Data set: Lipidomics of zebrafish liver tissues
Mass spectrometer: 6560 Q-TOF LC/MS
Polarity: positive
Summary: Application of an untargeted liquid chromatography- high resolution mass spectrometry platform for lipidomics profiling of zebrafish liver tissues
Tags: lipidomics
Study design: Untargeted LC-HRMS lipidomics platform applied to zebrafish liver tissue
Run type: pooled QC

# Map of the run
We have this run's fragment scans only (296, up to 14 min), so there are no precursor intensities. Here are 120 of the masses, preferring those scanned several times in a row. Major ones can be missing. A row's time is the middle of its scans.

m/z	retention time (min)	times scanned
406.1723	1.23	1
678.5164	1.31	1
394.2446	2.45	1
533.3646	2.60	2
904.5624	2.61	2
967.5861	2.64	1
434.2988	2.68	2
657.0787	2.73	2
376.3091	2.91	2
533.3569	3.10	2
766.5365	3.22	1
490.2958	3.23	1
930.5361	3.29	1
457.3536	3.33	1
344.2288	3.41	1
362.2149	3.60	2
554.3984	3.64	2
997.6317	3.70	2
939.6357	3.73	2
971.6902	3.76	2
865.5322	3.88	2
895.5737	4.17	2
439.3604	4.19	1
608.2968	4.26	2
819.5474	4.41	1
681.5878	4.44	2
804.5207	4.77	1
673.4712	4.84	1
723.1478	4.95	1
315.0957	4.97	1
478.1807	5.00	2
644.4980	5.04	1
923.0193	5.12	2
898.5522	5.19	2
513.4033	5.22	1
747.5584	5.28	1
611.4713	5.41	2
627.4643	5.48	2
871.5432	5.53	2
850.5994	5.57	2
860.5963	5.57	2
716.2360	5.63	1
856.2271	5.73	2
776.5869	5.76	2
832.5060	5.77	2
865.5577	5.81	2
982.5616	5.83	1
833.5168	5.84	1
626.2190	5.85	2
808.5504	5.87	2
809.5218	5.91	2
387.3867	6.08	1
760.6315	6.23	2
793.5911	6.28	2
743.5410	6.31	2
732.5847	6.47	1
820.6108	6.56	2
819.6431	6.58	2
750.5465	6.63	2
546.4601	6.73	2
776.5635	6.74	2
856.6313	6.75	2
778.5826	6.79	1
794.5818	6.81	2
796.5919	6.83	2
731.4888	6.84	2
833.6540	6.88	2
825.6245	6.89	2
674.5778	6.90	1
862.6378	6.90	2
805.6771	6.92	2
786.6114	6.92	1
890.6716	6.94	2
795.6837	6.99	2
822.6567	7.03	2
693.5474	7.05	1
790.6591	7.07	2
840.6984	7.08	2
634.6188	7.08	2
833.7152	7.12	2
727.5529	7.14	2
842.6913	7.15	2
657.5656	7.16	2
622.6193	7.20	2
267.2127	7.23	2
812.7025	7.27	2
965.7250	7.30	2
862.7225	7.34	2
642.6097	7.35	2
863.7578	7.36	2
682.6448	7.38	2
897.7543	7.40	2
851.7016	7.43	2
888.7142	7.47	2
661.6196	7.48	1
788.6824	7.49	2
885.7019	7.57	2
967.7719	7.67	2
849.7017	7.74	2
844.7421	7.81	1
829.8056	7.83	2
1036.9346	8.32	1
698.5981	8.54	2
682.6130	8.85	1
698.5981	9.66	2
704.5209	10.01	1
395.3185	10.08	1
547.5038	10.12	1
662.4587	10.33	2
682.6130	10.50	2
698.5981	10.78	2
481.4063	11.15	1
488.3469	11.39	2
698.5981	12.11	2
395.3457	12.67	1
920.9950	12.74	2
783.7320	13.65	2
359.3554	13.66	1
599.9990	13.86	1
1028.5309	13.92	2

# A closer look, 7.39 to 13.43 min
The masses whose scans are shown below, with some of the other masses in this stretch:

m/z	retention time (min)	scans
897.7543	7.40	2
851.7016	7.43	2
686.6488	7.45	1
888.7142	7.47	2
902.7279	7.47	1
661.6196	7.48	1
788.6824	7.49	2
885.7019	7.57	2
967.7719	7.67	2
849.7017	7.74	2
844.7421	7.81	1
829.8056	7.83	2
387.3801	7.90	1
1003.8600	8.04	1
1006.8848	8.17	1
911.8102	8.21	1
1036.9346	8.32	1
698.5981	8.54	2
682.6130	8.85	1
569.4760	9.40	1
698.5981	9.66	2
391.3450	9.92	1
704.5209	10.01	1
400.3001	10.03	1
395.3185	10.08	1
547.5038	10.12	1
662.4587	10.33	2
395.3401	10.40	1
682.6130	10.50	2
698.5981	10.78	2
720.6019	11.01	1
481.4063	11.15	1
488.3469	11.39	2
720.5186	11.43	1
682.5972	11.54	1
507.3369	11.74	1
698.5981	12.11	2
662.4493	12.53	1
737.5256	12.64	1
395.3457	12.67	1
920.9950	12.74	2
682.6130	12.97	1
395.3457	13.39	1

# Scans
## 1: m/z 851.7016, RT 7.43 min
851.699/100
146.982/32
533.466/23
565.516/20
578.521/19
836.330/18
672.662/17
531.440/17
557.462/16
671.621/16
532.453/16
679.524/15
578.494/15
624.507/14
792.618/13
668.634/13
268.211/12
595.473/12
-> Mass differences fit C3H9N to 792.618. Formula: undetermined. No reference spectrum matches.

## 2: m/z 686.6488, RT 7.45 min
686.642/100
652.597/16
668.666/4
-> [M+Na]+ of Cer 43:1;O2, C43H85NO3. This ion alone may not settle the call. Estimated probability 0.92.

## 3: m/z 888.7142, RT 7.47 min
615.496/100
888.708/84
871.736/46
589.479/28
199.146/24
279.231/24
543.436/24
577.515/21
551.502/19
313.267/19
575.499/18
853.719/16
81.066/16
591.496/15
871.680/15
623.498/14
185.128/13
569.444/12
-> Likely formula C57H90O6 ([M+NH4]+, ion C57H94NO6+). Estimated probability 0.92. Class: Glycerolipids.
Annotated peaks: 279.231 C18H31O2+; 551.502 C35H67O4+; 569.444 C36H59NO4+•; 575.499 C37H67O4+; 577.515 C37H69O4+; 589.479 C37H65O5+; 591.496 C37H67O5+; 615.496 C39H67O5+; 871.680 C57H91O6+ loss of NH3; 888.708 precursor

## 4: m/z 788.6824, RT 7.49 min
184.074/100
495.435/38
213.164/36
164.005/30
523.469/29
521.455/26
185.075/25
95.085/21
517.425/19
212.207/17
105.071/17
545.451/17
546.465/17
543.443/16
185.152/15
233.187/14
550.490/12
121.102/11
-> Level 3: TG 46:4 | C49H86O6 | [M+NH4]+.
Annotated peaks: 95.085 C7H11+; 105.071 C8H9+; 213.164 C16H21+; 517.425 C33H57O4+; 521.455 C33H61O4+; 523.469 C33H63O4+; 543.443 C35H59O4+; 546.465 C35H62O4+•

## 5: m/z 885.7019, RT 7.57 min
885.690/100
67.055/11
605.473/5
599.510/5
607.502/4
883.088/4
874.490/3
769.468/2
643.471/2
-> Best ion formula, uncertain: C53H98KO7+. This ion alone may not settle the call. Estimated probability 0.53.
Annotated peaks: 67.055 C5H7+; 605.473 C37H65O6+; 607.502 C36H72KO4+; 643.471 C38H68KO5+; 885.690 precursor

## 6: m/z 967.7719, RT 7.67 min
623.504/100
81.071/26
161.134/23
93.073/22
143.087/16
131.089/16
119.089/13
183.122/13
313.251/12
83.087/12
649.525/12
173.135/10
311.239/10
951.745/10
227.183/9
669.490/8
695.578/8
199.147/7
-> Best ion formula, uncertain: C63H100NO6+. What was isolated is the M+1 isotope of that ion.

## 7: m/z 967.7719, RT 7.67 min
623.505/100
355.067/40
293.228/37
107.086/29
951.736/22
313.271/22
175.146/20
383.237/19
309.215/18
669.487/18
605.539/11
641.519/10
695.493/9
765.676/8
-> Best ion formula, uncertain: C63H100NO6+. What was isolated is the M+1 isotope of that ion. Estimated probability 0.53.

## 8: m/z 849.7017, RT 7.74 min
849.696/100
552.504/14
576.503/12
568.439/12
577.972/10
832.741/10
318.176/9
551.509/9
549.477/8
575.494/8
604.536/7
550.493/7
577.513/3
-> Best ion formula, uncertain: C55H93O6+. A better scan would help confirm this.

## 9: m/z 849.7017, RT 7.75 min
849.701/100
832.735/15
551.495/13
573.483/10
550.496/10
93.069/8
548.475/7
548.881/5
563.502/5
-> Best ion formula, uncertain: C55H93O6+. A better scan would help confirm this.

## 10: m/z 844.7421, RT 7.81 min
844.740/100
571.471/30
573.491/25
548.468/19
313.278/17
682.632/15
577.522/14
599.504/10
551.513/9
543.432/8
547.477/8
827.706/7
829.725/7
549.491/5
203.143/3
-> Ion formula C53H98NO6+; adduct and structure open. Estimated probability 0.99. Class: Glycerolipids.
Annotated peaks: 203.143 C14H19O+; 548.468 C34H62NO4+; 571.471 C37H63O4+; 573.491 C37H65O4+; 599.504 C39H67O4+; 682.632 C42H84NO5+; 827.706 C53H95O6+ loss of NH3; 844.740 precursor

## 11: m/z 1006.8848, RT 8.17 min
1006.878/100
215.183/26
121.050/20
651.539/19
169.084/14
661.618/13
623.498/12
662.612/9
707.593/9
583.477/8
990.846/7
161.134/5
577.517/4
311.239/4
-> Ion formula C65H116NO6+; adduct and structure open. Estimated probability 1.00. Class: Glycerolipids.
Annotated peaks: 121.050 C4H9O4+; 577.517 C37H69O4+; 651.539 C39H73NO6+•; 661.618 C46H79NO+•; 707.593 C47H79O4+; 990.846 C64H112NO6+ loss of CH4; 1006.878 precursor

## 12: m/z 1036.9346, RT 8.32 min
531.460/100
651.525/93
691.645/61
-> Best ion formula, uncertain: C67H122NO6+. Estimated probability 0.81.
Annotated peaks: 651.525 C42H69NO4+•

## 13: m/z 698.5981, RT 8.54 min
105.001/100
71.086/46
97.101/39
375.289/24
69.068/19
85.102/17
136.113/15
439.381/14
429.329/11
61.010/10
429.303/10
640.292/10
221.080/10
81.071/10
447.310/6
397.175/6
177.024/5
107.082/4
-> Best ion formula, uncertain: C41H80NO7+.

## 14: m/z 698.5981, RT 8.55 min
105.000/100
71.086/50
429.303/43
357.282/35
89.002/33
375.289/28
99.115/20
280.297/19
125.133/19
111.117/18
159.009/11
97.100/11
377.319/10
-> Best ion formula, uncertain: C41H80NO7+. A better scan would help confirm this. Some main peaks are unassigned, so the spectrum may be mixed.

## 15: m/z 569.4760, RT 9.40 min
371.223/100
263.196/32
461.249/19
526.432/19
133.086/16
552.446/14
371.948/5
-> Mass differences fit NH3 to 552.446. Fragments with one fitting formula: 133.086 C6H13O3+. Formula: undetermined. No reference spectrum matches.

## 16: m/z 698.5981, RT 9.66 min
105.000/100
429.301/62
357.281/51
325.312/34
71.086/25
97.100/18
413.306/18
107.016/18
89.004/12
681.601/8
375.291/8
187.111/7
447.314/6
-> Fragments with one fitting formula: 97.100 C7H13+, 71.086 C5H11+. Formula: undetermined. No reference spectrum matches.

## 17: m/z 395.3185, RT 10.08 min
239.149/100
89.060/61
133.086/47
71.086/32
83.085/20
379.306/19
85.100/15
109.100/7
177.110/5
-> Fragments with one fitting formula: 133.086 C6H13O3+, 109.100 C8H13+, 89.060 C4H9O2+, 83.085 C6H11+, 71.086 C5H11+. Formula: undetermined. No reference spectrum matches.

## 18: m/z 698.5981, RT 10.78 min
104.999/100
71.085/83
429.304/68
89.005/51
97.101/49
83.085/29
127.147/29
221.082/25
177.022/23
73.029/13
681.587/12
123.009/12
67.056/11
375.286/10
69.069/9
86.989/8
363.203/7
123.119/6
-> Fragments with one fitting formula: 127.147 C9H19+, 97.101 C7H13+, 83.085 C6H11+, 73.029 C3H5O2+, 71.085 C5H11+, 69.069 C5H9+. Formula: undetermined. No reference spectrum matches.

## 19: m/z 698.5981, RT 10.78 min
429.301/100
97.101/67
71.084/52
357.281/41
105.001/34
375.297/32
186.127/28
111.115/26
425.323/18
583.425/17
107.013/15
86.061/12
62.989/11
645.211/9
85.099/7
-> Fragments with one fitting formula: 97.101 C7H13+, 86.061 C4H8NO+. Formula: undetermined. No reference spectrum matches.

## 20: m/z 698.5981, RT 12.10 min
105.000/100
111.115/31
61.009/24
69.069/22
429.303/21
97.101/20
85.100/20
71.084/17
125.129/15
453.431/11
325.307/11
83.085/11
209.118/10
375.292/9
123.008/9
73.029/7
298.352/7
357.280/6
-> Fragments with one fitting formula: 97.101 C7H13+, 83.085 C6H11+, 73.029 C3H5O2+, 69.069 C5H9+. Formula: undetermined. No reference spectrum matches.

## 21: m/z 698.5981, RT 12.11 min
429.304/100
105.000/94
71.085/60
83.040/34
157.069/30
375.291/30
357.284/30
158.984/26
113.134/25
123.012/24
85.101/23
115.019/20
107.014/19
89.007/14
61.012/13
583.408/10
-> Fragments with one fitting formula: 85.101 C6H13+, 71.085 C5H11+. Formula: undetermined. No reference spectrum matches.

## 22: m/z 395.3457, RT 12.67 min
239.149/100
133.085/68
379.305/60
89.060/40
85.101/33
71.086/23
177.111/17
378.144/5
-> Fragments with one fitting formula: 89.060 C4H9O2+, 85.101 C6H13+, 71.086 C5H11+. Formula: undetermined. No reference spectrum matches.

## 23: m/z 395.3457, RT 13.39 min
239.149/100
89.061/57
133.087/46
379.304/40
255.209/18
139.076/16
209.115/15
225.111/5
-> Fragments with one fitting formula: 139.076 C8H11O2+, 133.087 C6H13O3+. Formula: undetermined. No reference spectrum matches.

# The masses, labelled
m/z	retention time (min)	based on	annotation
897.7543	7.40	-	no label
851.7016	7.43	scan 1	no label
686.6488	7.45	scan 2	likely Cer 43:1;O2, C43H85NO3 [M+Na]+
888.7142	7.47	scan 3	probably C57H90O6 [M+NH4]+
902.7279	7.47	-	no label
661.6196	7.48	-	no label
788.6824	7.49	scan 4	TG 46:4, C49H86O6 [M+NH4]+
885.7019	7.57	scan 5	tentatively C53H98KO7+
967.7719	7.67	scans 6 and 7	perhaps an isotope peak of C63H100NO6+
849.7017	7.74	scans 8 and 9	tentatively C55H93O6+
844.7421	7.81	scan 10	C53H98NO6+
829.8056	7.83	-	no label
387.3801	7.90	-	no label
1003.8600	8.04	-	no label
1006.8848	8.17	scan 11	C65H116NO6+
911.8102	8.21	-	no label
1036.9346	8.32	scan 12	tentatively C67H122NO6+
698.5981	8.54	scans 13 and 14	tentatively C41H80NO7+
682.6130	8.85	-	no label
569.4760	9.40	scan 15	no label
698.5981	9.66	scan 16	no label
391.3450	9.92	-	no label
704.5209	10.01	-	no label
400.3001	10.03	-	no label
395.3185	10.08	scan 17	no label
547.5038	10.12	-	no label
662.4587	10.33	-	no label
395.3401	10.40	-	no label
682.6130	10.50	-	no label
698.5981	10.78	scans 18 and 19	no label
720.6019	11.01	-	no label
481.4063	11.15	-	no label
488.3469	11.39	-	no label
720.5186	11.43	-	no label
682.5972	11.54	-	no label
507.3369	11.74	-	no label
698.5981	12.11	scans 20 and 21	no label
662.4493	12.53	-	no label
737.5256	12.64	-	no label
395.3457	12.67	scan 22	no label
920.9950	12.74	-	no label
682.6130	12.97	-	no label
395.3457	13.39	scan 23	no label